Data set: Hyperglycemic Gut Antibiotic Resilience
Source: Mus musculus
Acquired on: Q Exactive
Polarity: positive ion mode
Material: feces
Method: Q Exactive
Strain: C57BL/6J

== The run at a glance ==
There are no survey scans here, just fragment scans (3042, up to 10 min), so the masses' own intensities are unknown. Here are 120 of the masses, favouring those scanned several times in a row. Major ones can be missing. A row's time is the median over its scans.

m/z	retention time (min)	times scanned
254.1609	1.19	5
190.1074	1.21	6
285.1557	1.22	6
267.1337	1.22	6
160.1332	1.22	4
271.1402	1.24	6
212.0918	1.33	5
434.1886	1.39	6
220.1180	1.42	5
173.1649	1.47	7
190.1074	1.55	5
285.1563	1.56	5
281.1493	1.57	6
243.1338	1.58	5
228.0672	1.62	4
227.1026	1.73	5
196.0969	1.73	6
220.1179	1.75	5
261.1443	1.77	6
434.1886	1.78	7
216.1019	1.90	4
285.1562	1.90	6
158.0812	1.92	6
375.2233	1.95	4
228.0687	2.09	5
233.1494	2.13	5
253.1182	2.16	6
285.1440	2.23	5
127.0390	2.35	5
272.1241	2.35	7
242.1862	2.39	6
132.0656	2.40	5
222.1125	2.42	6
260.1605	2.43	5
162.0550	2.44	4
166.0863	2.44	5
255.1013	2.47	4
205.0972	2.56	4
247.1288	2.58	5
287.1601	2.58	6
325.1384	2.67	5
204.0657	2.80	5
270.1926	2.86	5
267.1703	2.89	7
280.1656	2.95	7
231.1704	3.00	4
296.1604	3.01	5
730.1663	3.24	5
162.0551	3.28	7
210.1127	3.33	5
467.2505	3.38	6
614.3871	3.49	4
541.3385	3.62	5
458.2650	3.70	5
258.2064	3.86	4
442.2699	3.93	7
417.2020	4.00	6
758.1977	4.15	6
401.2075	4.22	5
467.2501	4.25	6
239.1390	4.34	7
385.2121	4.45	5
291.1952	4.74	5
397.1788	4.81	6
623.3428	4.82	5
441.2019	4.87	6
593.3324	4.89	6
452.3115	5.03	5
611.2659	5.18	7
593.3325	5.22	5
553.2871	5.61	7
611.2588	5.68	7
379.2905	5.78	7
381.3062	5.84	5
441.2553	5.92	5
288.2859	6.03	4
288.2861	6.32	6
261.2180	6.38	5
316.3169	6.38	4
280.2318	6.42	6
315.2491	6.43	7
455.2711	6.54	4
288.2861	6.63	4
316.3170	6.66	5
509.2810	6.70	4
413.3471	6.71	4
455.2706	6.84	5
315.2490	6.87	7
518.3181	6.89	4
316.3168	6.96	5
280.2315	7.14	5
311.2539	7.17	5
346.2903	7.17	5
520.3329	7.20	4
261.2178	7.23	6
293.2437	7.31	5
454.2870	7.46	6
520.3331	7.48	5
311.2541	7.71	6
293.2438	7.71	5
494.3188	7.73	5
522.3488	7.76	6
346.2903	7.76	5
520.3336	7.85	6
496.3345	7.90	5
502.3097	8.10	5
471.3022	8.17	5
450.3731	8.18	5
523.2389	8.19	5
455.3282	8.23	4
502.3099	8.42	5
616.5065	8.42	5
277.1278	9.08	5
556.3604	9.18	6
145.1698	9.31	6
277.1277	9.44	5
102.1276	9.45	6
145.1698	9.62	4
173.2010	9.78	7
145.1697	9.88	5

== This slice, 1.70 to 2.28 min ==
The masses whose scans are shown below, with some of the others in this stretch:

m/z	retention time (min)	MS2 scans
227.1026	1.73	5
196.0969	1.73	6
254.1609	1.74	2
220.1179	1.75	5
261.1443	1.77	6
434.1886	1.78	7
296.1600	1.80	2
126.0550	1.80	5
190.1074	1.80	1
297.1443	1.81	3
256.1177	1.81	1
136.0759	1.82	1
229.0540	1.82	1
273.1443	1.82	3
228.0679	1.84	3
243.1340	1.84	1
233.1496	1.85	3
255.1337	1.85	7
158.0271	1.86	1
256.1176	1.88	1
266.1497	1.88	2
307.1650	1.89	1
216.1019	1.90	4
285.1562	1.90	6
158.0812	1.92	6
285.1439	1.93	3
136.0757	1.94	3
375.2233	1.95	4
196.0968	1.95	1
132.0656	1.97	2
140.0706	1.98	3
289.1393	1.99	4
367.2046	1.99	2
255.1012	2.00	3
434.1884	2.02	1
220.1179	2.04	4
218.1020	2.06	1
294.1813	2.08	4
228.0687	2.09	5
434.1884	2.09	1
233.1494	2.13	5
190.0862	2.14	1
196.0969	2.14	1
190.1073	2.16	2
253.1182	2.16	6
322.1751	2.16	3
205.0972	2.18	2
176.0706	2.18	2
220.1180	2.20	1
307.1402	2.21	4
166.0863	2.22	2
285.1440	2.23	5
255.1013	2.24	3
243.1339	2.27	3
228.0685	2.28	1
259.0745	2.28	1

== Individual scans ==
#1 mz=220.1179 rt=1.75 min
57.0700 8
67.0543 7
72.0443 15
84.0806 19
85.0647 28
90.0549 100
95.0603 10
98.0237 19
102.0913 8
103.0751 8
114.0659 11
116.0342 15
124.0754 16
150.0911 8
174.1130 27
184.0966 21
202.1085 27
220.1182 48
Formula C9H17NO5, ion [M+H]+. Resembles pantothenic acid (OC(=O)CCNC(=O)C(O)C(C)(C)CO) but not peak for peak; possibly an isomer.
Assigned peaks: 220.1182: precursor; 184.0966: C9H14NO3+ (2 H2O lost); 174.1130: C8H16NO3+ (CH2O2 lost); 124.0754: C7H10NO+; 116.0342: C4H6NO3+; 103.0751: C5H11O2+; 98.0237: C4H4NO2+; 90.0549: C3H8NO2+; 85.0647: C5H9O+; 72.0443: C3H6NO+; 67.0543: C5H7+; 57.0700: C4H9+

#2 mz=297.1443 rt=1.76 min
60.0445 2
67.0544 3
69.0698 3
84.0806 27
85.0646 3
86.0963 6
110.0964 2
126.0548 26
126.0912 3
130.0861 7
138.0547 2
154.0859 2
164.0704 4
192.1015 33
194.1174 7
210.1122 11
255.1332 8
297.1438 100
Likely formula C14H20N2O5 ([M+H]+, ion C14H21N2O5+). Estimated probability 0.97.
Chance of each structure for C14H20N2O5 [M+H]+: CC(=O)NC(CCCCn1cc(O)c(=O)cc1C)C(=O)O (in silico) (0.07); CC(=O)NC(CCCCn1ccc(=O)c(O)c1C)C(=O)O (in silico) (0.05); CC(=O)NC(CCCCNCC(=O)c1ccco1)C(=O)O (in silico) (0.04); not listed (0.84)
Assigned peaks: 297.1438: precursor; 255.1332: C12H19N2O4+ (C2H2O lost); 210.1122: C11H16NO3+ (C3H5NO2 lost); 194.1174: C11H16NO2+; 192.1015: C11H14NO2+; 164.0704: C9H10NO2+; 154.0859: C8H12NO2+; 138.0547: C7H8NO2+; 130.0861: C6H12NO2+; 126.0912: C7H12NO+; 126.0548: C6H8NO2+; 110.0964: C7H12N+; 86.0963: C5H12N+; 85.0646: C5H9O+; 84.0806: C5H10N+; 69.0698: C5H9+; 67.0544: C5H7+; 60.0445: C2H6NO+

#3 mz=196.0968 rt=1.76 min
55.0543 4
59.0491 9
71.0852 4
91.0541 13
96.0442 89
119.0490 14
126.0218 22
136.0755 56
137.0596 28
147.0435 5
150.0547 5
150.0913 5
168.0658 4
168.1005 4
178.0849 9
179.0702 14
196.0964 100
Composition C10H14NO3+; not identified further. Estimated probability 0.99.
Assigned peaks: 196.0964: precursor; 179.0702: C10H11O3+ (NH3 lost); 168.0658: C8H10NO3+ (C2H4 lost); 150.0913: C9H12NO+ (CH2O2 lost); 150.0547: C8H8NO2+ (C2H6O lost); 147.0435: C9H7O2+; 137.0596: C8H9O2+ (C2H5NO lost); 136.0755: C8H10NO+ (C2H4O2 lost); 119.0490: C8H7O+ (C2H7NO2 lost); 96.0442: C5H6NO+; 91.0541: C7H7+; 71.0852: C5H11+; 59.0491: C3H7O+; 55.0543: C4H7+

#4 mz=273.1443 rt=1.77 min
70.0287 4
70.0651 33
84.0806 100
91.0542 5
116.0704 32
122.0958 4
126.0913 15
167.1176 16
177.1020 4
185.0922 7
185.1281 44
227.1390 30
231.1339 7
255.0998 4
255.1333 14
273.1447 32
Likely formula C12H20N2O5 ([M+H]+, ion C12H21N2O5+). Estimated probability 0.86.
Chance of each structure for C12H20N2O5 [M+H]+: 2-acetamido-6-(4-hydroxy-2-oxopyrrolidin-1-yl)hexanoic acid, CC(=O)NC(CCCCN1CC(O)CC1=O)C(=O)O (0.50); not listed (0.50)
Assigned peaks: 273.1447: precursor; 255.1333: C12H19N2O4+ (H2O lost); 231.1339: C10H19N2O4+ (C2H2O lost); 227.1390: C11H19N2O3+ (CH2O2 lost); 185.1281: C9H17N2O2+ (C3H4O3 lost); 185.0922: C8H13N2O3+ (C4H8O2 lost); 177.1020: C10H13N2O+; 167.1176: C9H15N2O+; 126.0913: C7H12NO+; 122.0958: C8H12N+; 116.0704: C5H10NO2+; 91.0542: C7H7+; 84.0806: C5H10N+; 70.0651: C4H8N+; 70.0287: C3H4NO+

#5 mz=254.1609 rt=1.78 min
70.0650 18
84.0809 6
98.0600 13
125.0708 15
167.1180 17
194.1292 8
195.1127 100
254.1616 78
Likely formula C11H19N5O2 ([M+H]+, ion C11H20N5O2+). Estimated probability 0.98.
Chance of each structure for C11H19N5O2 [M+H]+: Verpacamide A, NC(N)=NCCCC1NC(=O)C2CCCN2C1=O (0.46); not listed (0.54)
Assigned peaks: 254.1616: precursor; 195.1127: C10H15N2O2+ (CH5N3 lost); 194.1292: C10H16N3O+ (CH4N2O lost); 167.1180: C9H15N2O+ (C2H5N3O lost); 125.0708: C6H9N2O+; 98.0600: C5H8NO+; 84.0809: C5H10N+; 70.0650: C4H8N+

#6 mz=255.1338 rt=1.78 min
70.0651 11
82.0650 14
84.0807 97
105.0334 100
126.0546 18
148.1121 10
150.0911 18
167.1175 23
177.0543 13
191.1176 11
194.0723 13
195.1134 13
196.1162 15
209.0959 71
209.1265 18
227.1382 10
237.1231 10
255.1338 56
Composition C12H19N2O4+; not identified further. May be an in-source fragment. Estimated probability 0.97.
Assigned peaks: 255.1338: precursor; 237.1231: C12H17N2O3+ (H2O lost); 227.1382: C11H19N2O3+ (CO lost); 195.1134: C10H15N2O2+ (C2H4O2 lost); 191.1176: C11H15N2O+ (CH2O2 + H2O lost); 177.0543: C10H9O3+; 167.1175: C9H15N2O+ (C3H4O3 lost); 150.0911: C9H12NO+; 148.1121: C10H14N+; 126.0546: C6H8NO2+; 105.0334: C7H5O+; 84.0807: C5H10N+; 82.0650: C5H8N+; 70.0651: C4H8N+

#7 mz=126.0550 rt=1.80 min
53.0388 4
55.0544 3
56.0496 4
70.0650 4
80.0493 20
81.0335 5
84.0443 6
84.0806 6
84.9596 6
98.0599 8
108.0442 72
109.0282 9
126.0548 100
Composition C6H8NO2+; not identified further. Estimated probability 1.00.
Assigned peaks: 126.0548: precursor; 109.0282: C6H5O2+ (NH3 lost); 108.0442: C6H6NO+ (H2O lost); 98.0599: C5H8NO+ (CO lost); 84.0443: C4H6NO+ (C2H2O lost); 81.0335: C5H5O+ (CH3NO lost); 80.0493: C5H6N+ (CH2O2 lost); 70.0650: C4H8N+ (C2O2 lost); 56.0496: C3H6N+ (C3H2O2 lost); 55.0544: C4H7+ (C2HNO2 lost); 53.0388: C4H5+ (C2H3NO2 lost)

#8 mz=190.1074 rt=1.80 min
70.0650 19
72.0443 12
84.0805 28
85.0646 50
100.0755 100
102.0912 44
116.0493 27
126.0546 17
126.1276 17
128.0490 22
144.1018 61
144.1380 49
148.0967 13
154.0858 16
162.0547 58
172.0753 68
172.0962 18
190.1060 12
Composition C8H16NO4+; not identified further. Estimated probability 0.99.
Assigned peaks: 190.1060: precursor; 172.0962: C8H14NO3+ (H2O lost); 154.0858: C8H12NO2+ (2 H2O lost); 148.0967: C6H14NO3+ (C2H2O lost); 144.1018: C7H14NO2+ (CH2O2 lost); 126.0546: C6H8NO2+; 102.0912: C5H12NO+ (C3H4O3 lost); 100.0755: C5H10NO+ (C3H6O3 lost); 85.0646: C5H9O+; 84.0805: C5H10N+; 72.0443: C3H6NO+; 70.0650: C4H8N+

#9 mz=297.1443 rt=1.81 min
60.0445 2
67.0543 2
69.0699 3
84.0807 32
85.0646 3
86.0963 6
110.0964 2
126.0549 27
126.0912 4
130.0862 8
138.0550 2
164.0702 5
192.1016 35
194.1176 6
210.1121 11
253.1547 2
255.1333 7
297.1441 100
Likely formula C14H20N2O5 ([M+H]+, ion C14H21N2O5+). Estimated probability 0.96.
Chance of each structure for C14H20N2O5 [M+H]+: CC(=O)NC(CCCCn1cc(O)c(=O)cc1C)C(=O)O (in silico) (0.07); CC(=O)NC(CCCCn1ccc(=O)c(O)c1C)C(=O)O (in silico) (0.05); CC(=O)NC(CCCCNCC(=O)c1ccco1)C(=O)O (in silico) (0.04); not listed (0.84)
Assigned peaks: 297.1441: precursor; 255.1333: C12H19N2O4+ (C2H2O lost); 253.1547: C13H21N2O3+ (CO2 lost); 210.1121: C11H16NO3+ (C3H5NO2 lost); 194.1176: C11H16NO2+; 192.1016: C11H14NO2+; 164.0702: C9H10NO2+; 138.0550: C7H8NO2+; 130.0862: C6H12NO2+; 126.0912: C7H12NO+; 126.0549: C6H8NO2+; 110.0964: C7H12N+; 86.0963: C5H12N+; 85.0646: C5H9O+; 84.0807: C5H10N+; 69.0699: C5H9+; 67.0543: C5H7+; 60.0445: C2H6NO+

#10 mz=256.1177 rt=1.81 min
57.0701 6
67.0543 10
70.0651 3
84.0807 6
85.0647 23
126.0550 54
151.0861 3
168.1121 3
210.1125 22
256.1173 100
Best ion formula, uncertain: C12H18NO5+. Estimated probability 0.72.
Assigned peaks: 256.1173: precursor; 210.1125: C11H16NO3+ (CH2O2 lost); 126.0550: C6H8NO2+; 85.0647: C5H9O+; 84.0807: C5H10N+; 70.0651: C4H8N+; 67.0543: C5H7+; 57.0701: C4H9+

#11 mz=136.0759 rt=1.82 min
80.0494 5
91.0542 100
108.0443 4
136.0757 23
Composition C8H10NO+; not identified further. Estimated probability 1.00.
Assigned peaks: 136.0757: precursor; 108.0443: C6H6NO+ (C2H4 lost); 91.0542: C7H7+ (CH3NO lost); 80.0494: C5H6N+ (C3H4O lost)

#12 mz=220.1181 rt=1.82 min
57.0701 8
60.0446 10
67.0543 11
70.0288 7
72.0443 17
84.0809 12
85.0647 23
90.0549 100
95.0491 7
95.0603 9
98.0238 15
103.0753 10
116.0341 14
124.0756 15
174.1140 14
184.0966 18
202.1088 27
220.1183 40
Tentative: pantothenic acid (C9H17NO5, [M+H]+), CC(C)(CO)C(O)C(=O)NCCC(=O)O, or a close isomer.
Assigned peaks: 220.1183: precursor; 184.0966: C9H14NO3+ (2 H2O lost); 124.0756: C7H10NO+; 116.0341: C4H6NO3+; 103.0753: C5H11O2+; 98.0238: C4H4NO2+; 95.0491: C6H7O+; 90.0549: C3H8NO2+; 85.0647: C5H9O+; 72.0443: C3H6NO+; 70.0288: C3H4NO+; 67.0543: C5H7+; 57.0701: C4H9+

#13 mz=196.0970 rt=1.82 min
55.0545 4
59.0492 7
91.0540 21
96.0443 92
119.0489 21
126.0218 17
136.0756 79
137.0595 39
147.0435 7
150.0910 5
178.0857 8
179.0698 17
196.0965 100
Composition C10H14NO3+; not identified further. Estimated probability 0.99.
Assigned peaks: 196.0965: precursor; 179.0698: C10H11O3+ (NH3 lost); 178.0857: C10H12NO2+ (H2O lost); 150.0910: C9H12NO+ (CH2O2 lost); 147.0435: C9H7O2+; 137.0595: C8H9O2+ (C2H5NO lost); 136.0756: C8H10NO+ (C2H4O2 lost); 119.0489: C8H7O+ (C2H7NO2 lost); 96.0443: C5H6NO+; 91.0540: C7H7+; 59.0492: C3H7O+; 55.0545: C4H7+

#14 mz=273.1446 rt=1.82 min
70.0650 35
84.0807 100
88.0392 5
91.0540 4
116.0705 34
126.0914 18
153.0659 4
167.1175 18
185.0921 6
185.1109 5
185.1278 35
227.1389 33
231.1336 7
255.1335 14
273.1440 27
Likely formula C12H20N2O5 ([M+H]+, ion C12H21N2O5+). Estimated probability 0.86.
Chance of each structure for C12H20N2O5 [M+H]+: 2-acetamido-6-(4-hydroxy-2-oxopyrrolidin-1-yl)hexanoic acid, CC(=O)NC(CCCCN1CC(O)CC1=O)C(=O)O (0.50); not listed (0.50)
Assigned peaks: 273.1440: precursor; 255.1335: C12H19N2O4+ (H2O lost); 231.1336: C10H19N2O4+ (C2H2O lost); 227.1389: C11H19N2O3+ (CH2O2 lost); 185.1278: C9H17N2O2+ (C3H4O3 lost); 185.0921: C8H13N2O3+ (C4H8O2 lost); 167.1175: C9H15N2O+; 153.0659: C7H9N2O2+; 126.0914: C7H12NO+; 116.0705: C5H10NO2+; 91.0540: C7H7+; 88.0392: C3H6NO2+; 84.0807: C5H10N+; 70.0650: C4H8N+

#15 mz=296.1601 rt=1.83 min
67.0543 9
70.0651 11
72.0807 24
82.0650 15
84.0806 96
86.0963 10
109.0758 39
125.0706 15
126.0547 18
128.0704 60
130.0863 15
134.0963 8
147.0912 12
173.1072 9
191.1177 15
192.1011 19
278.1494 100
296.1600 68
Composition C14H22N3O4+; not identified further. Estimated probability 0.93. Likely class: Carboxylic acids and derivatives.
Assigned peaks: 296.1600: precursor; 278.1494: C14H20N3O3+ (H2O lost); 192.1011: C11H14NO2+; 191.1177: C11H15N2O+; 173.1072: C11H13N2+; 147.0912: C9H11N2+; 134.0963: C9H12N+; 130.0863: C6H12NO2+; 128.0704: C6H10NO2+; 126.0547: C6H8NO2+; 125.0706: C6H9N2O+; 109.0758: C6H9N2+; 86.0963: C5H12N+; 84.0806: C5H10N+; 82.0650: C5H8N+; 72.0807: C4H10N+; 70.0651: C4H8N+; 67.0543: C5H7+

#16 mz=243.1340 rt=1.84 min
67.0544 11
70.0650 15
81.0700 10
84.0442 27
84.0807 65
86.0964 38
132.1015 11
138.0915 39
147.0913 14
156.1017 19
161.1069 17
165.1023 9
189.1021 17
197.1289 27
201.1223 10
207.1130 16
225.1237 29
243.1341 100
Composition C11H19N2O4+; not identified further. Estimated probability 0.98.
Chance of each structure for C11H18N2O4 [M+H]+: Naepl, CC(=O)NC(CCCCNC=CC=O)C(=O)O (0.06); Pyroglutamylleucine, CC(C)CC(NC(=O)C1CCC(=O)N1)C(=O)O (0.05); not listed (0.89)
Assigned peaks: 243.1341: precursor; 225.1237: C11H17N2O3+ (H2O lost); 207.1130: C11H15N2O2+ (2 H2O lost); 201.1223: C9H17N2O3+ (C2H2O lost); 197.1289: C10H17N2O2+ (CH2O2 lost); 189.1021: C11H13N2O+ (3 H2O lost); 165.1023: C9H13N2O+ (C2H6O3 lost); 161.1069: C10H13N2+; 156.1017: C8H14NO2+ (C3H5NO2 lost); 147.0913: C9H11N2+; 138.0915: C8H12NO+; 132.1015: C6H14NO2+; 86.0964: C5H12N+; 84.0807: C5H10N+; 84.0442: C4H6NO+; 81.0700: C6H9+; 70.0650: C4H8N+; 67.0544: C5H7+

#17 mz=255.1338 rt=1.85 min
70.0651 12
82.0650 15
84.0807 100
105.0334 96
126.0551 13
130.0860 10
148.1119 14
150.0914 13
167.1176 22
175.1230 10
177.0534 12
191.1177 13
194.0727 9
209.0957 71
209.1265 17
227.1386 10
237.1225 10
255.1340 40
Composition C12H19N2O4+; not identified further. Estimated probability 0.97. Likely class: Carboxylic acids and derivatives. May be an in-source fragment.
Assigned peaks: 255.1340: precursor; 237.1225: C12H17N2O3+ (H2O lost); 227.1386: C11H19N2O3+ (CO lost); 191.1177: C11H15N2O+ (CH2O2 + H2O lost); 177.0534: C10H9O3+; 175.1230: C11H15N2+ (CH4O4 lost); 167.1176: C9H15N2O+ (C3H4O3 lost); 150.0914: C9H12NO+; 148.1119: C10H14N+; 130.0860: C6H12NO2+; 126.0551: C6H8NO2+; 105.0334: C7H5O+; 84.0807: C5H10N+; 82.0650: C5H8N+; 70.0651: C4H8N+

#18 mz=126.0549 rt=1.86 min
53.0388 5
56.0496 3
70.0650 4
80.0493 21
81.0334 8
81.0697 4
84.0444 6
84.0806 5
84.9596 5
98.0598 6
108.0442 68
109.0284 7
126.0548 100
Composition C6H8NO2+; not identified further. May be an in-source fragment. Estimated probability 1.00.
Assigned peaks: 126.0548: precursor; 109.0284: C6H5O2+ (NH3 lost); 108.0442: C6H6NO+ (H2O lost); 98.0598: C5H8NO+ (CO lost); 84.0444: C4H6NO+ (C2H2O lost); 81.0334: C5H5O+ (CH3NO lost); 80.0493: C5H6N+ (CH2O2 lost); 70.0650: C4H8N+ (C2O2 lost); 56.0496: C3H6N+ (C3H2O2 lost); 53.0388: C4H5+ (C2H3NO2 lost)

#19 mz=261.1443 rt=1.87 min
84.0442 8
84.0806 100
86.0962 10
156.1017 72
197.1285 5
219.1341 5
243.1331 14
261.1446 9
Likely formula C11H20N2O5 ([M+H]+, ion C11H21N2O5+). Estimated probability 0.98. Likely class: Carboxylic acids and derivatives.
Chance of each structure for C11H20N2O5 [M+H]+: CC(=O)NC(CCCCNC(C)C(=O)O)C(=O)O (0.13); 2-(6-acetamidohexanoylamino)-3-hydroxypropanoic acid, CC(=O)NCCCCCC(=O)NC(CO)C(=O)O (0.09); not listed (0.78)
Assigned peaks: 261.1446: precursor; 243.1331: C11H19N2O4+ (H2O lost); 219.1341: C9H19N2O4+ (C2H2O lost); 197.1285: C10H17N2O2+ (CH2O2 + H2O lost); 156.1017: C8H14NO2+; 86.0962: C5H12N+; 84.0806: C5H10N+; 84.0442: C4H6NO+

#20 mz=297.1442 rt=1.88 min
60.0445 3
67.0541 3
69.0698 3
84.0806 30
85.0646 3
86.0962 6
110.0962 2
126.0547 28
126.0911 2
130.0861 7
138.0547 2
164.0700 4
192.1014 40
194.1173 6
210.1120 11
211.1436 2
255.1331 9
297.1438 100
Likely formula C14H20N2O5 ([M+H]+, ion C14H21N2O5+). Estimated probability 0.97.
Chance of each structure for C14H20N2O5 [M+H]+: CC(=O)NC(CCCCn1cc(O)c(=O)cc1C)C(=O)O (in silico) (0.07); CC(=O)NC(CCCCn1ccc(=O)c(O)c1C)C(=O)O (in silico) (0.05); CC(=O)NC(CCCCNCC(=O)c1ccco1)C(=O)O (in silico) (0.04); not listed (0.84)
Assigned peaks: 297.1438: precursor; 255.1331: C12H19N2O4+ (C2H2O lost); 211.1436: C11H19N2O2+ (C3H2O3 lost); 210.1120: C11H16NO3+ (C3H5NO2 lost); 194.1173: C11H16NO2+; 192.1014: C11H14NO2+; 164.0700: C9H10NO2+; 138.0547: C7H8NO2+; 130.0861: C6H12NO2+; 126.0911: C7H12NO+; 126.0547: C6H8NO2+; 110.0962: C7H12N+; 86.0962: C5H12N+; 85.0646: C5H9O+; 84.0806: C5H10N+; 69.0698: C5H9+; 67.0541: C5H7+; 60.0445: C2H6NO+

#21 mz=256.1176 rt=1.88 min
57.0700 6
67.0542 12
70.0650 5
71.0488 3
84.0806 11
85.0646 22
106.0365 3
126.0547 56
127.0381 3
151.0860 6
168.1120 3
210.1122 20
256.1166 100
Best ion formula, uncertain: C12H18NO5+. Estimated probability 0.63.
Assigned peaks: 256.1166: precursor; 210.1122: C11H16NO3+ (CH2O2 lost); 127.0381: C6H7O3+; 126.0547: C6H8NO2+; 85.0646: C5H9O+; 84.0806: C5H10N+; 71.0488: C4H7O+; 70.0650: C4H8N+; 67.0542: C5H7+; 57.0700: C4H9+

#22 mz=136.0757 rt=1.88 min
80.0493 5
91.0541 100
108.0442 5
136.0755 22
Composition C8H10NO+; not identified further. Estimated probability 1.00. Likely class: Benzene and substituted derivatives.
Assigned peaks: 136.0755: precursor; 108.0442: C6H6NO+ (C2H4 lost); 91.0541: C7H7+ (CH3NO lost); 80.0493: C5H6N+ (C3H4O lost)

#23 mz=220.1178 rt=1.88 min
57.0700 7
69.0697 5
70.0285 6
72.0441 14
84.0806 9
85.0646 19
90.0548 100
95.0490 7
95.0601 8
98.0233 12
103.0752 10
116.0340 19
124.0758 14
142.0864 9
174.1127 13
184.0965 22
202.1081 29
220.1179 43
[M+H]+, C9H17NO5, C(O)C(C)(C)C(O)C(=O)NCCC(=O)O, pantothenic acid [level 2].
Assigned peaks: 220.1179: precursor; 184.0965: C9H14NO3+ (2 H2O lost); 174.1127: C8H16NO3+ (CH2O2 lost); 142.0864: C7H12NO2+ (C2H6O3 lost); 124.0758: C7H10NO+; 116.0340: C4H6NO3+; 103.0752: C5H11O2+; 98.0233: C4H4NO2+; 95.0490: C6H7O+; 90.0548: C3H8NO2+; 85.0646: C5H9O+; 72.0441: C3H6NO+; 70.0285: C3H4NO+; 69.0697: C5H9+; 57.0700: C4H9+

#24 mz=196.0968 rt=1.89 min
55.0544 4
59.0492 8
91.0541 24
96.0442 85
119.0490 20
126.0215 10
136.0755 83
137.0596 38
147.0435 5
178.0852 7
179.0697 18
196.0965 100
Composition C10H14NO3+; not identified further. Estimated probability 0.99.
Assigned peaks: 196.0965: precursor; 179.0697: C10H11O3+ (NH3 lost); 178.0852: C10H12NO2+ (H2O lost); 147.0435: C9H7O2+; 137.0596: C8H9O2+ (C2H5NO lost); 136.0755: C8H10NO+ (C2H4O2 lost); 119.0490: C8H7O+ (C2H7NO2 lost); 96.0442: C5H6NO+; 91.0541: C7H7+; 59.0492: C3H7O+; 55.0544: C4H7+

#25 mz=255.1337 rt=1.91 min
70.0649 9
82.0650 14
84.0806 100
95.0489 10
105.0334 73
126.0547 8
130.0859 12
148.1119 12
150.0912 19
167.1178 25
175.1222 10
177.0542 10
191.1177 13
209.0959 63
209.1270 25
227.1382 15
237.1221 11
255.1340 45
Composition C12H19N2O4+; not identified further. Estimated probability 0.97. Likely class: Carboxylic acids and derivatives. May be an in-source fragment.
Assigned peaks: 255.1340: precursor; 237.1221: C12H17N2O3+ (H2O lost); 227.1382: C11H19N2O3+ (CO lost); 209.1270: C11H17N2O2+ (CH2O2 lost); 191.1177: C11H15N2O+ (CH2O2 + H2O lost); 177.0542: C10H9O3+; 175.1222: C11H15N2+ (CH4O4 lost); 167.1178: C9H15N2O+ (C3H4O3 lost); 150.0912: C9H12NO+; 148.1119: C10H14N+; 130.0859: C6H12NO2+; 126.0547: C6H8NO2+; 105.0334: C7H5O+; 95.0489: C6H7O+; 84.0806: C5H10N+; 82.0650: C5H8N+; 70.0649: C4H8N+

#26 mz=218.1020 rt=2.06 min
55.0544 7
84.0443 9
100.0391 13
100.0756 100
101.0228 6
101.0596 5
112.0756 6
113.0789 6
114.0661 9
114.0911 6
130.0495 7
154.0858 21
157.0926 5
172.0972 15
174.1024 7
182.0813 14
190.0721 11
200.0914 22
Likely formula C9H15NO5 ([M+H]+, ion C9H16NO5+). Estimated probability 0.95.
Chance of each structure for C9H15NO5 [M+H]+: 5-(3-carboxypropanoylamino)pentanoic acid, O=C(O)CCCCNC(=O)CCC(=O)O (in silico) (0.16); not listed (0.84)
Assigned peaks: 200.0914: C9H14NO4+ (H2O lost); 182.0813: C9H12NO3+ (2 H2O lost); 172.0972: C8H14NO3+ (CH2O2 lost); 154.0858: C8H12NO2+ (CH2O2 + H2O lost); 130.0495: C5H8NO3+ (C4H8O2 lost); 114.0911: C6H12NO+; 112.0756: C6H10NO+; 101.0596: C5H9O2+; 101.0228: C4H5O3+; 100.0756: C5H10NO+; 100.0391: C4H6NO2+; 84.0443: C4H6NO+; 55.0544: C4H7+

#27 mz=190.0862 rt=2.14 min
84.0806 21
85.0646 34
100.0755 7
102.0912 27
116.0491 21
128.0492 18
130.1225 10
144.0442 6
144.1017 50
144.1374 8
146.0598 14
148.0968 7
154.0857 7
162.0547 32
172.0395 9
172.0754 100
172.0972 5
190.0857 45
Composition C11H12NO2+; not identified further. Estimated probability 1.00.
Chance of each structure for C11H11NO2 [M+H]+: Indole-3-propionic acid, O=C(O)CCc1c[nH]c2ccccc12 (0.20); not listed (0.80)
Assigned peaks: 190.0857: precursor; 172.0754: C11H10NO+ (H2O lost); 162.0547: C9H8NO2+ (C2H4 lost); 146.0598: C9H8NO+ (C2H4O lost); 144.0442: C9H6NO+ (C2H6O lost); 128.0492: C9H6N+ (C2H6O2 lost); 116.0491: C8H6N+ (C3H6O2 lost); 85.0646: C5H9O+

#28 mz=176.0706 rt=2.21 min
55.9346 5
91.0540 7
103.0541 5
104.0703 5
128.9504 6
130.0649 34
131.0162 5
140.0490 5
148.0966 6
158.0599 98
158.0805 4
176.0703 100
Likely formula C10H9NO2 ([M+H]+, ion C10H10NO2+). Estimated probability 0.88.
Assigned peaks: 176.0703: precursor; 158.0599: C10H8NO+ (H2O lost); 140.0490: C10H6N+ (2 H2O lost); 130.0649: C9H8N+ (CH2O2 lost); 103.0541: C8H7+ (C2H3NO2 lost); 91.0540: C7H7+ (C3H3NO2 lost)

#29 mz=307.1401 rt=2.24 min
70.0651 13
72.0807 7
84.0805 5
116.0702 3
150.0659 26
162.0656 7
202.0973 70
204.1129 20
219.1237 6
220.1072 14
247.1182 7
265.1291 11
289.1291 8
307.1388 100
Ion C14H19N4O4+; neutral C14H18N4O4, RDBE 8; structure open.
Assigned peaks: 307.1388: precursor; 289.1291: C14H17N4O3+ (H2O lost); 265.1291: C12H17N4O3+ (C2H2O lost); 247.1182: C12H15N4O2+ (C2H4O2 lost); 220.1072: C11H14N3O2+ (C3H5NO2 lost); 219.1237: C11H15N4O+ (C3H4O3 lost); 204.1129: C11H14N3O+; 202.0973: C11H12N3O+; 162.0656: C8H8N3O+; 150.0659: C7H8N3O+; 116.0702: C5H10NO2+; 84.0805: C5H10N+; 72.0807: C4H10N+; 70.0651: C4H8N+

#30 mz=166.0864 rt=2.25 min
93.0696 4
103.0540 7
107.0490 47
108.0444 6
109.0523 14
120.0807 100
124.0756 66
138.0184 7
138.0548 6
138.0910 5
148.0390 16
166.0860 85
Composition C9H12NO2+; not identified further. Estimated probability 1.00. Likely class: Carboxylic acids and derivatives.
Assigned peaks: 166.0860: precursor; 138.0910: C8H12NO+ (CO lost); 138.0548: C7H8NO2+ (C2H4 lost); 124.0756: C7H10NO+ (C2H2O lost); 120.0807: C8H10N+ (CH2O2 lost); 108.0444: C6H6NO+ (C3H6O lost); 107.0490: C7H7O+ (C2H5NO lost); 103.0540: C8H7+ (CH5NO2 lost); 93.0696: C7H9+ (C2H3NO2 lost)

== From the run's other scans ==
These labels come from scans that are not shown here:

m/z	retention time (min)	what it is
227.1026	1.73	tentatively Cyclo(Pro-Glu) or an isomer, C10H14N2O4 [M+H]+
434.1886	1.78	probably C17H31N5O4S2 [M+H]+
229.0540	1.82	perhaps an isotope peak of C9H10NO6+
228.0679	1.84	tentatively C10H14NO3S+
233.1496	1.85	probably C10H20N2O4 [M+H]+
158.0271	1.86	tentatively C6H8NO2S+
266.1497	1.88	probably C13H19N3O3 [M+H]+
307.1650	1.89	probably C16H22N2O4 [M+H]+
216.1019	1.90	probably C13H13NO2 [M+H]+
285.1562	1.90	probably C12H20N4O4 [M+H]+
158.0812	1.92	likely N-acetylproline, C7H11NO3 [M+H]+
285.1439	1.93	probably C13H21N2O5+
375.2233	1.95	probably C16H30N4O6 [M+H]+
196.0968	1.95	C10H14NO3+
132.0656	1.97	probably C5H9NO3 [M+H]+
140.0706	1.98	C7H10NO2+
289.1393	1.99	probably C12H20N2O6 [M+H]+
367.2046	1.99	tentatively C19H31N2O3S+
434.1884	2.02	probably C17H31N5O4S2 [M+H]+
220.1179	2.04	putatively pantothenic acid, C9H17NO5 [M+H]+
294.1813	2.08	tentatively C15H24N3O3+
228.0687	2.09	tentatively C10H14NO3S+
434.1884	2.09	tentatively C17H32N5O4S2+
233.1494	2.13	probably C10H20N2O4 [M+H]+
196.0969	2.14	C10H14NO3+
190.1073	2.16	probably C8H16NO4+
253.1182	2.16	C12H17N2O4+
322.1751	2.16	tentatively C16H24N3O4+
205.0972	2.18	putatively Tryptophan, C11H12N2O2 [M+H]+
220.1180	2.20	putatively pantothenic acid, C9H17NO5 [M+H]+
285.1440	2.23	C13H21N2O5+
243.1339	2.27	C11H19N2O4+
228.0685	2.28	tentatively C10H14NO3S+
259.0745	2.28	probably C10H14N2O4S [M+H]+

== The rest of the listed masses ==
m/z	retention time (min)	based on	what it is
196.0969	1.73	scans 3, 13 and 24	C10H14NO3+
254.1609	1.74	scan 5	probably C11H19N5O2 [M+H]+
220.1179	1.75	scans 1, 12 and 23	putatively pantothenic acid, C9H17NO5 [M+H]+
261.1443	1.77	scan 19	probably C11H20N2O5 [M+H]+
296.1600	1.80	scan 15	C14H22N3O4+
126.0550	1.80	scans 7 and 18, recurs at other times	C6H8NO2+ (perhaps background, or a peak's tail)
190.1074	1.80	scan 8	C8H16NO4+
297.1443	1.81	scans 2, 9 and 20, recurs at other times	probably C14H20N2O5 [M+H]+ (perhaps background, or a peak's tail)
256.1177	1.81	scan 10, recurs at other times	tentatively C12H18NO5+ (perhaps background, or a peak's tail)
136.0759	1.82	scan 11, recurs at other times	C8H10NO+ (perhaps background, or a peak's tail)
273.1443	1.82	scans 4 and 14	probably C12H20N2O5 [M+H]+
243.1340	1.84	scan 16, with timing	probably [M+H-H2O]+ of the molecule that gives 261.1443 (C11H20N2O5)
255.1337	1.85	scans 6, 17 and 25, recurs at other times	C12H19N2O4+ (perhaps background, or a peak's tail)
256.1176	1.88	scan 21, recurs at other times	tentatively C12H18NO5+ (perhaps background, or a peak's tail)
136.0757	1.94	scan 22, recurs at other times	C8H10NO+ (perhaps background, or a peak's tail)
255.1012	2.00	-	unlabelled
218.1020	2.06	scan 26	probably C9H15NO5 [M+H]+
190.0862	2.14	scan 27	C11H12NO2+
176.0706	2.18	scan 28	probably C10H9NO2 [M+H]+
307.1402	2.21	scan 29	C14H19N4O4+
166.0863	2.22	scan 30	C9H12NO2+
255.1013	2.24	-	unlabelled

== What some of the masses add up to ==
- At 1.77 min, 2 masses probably come from one molecule, C11H20N2O5: 261.1443 [M+H]+ and 243.1340 [M+H-H2O]+.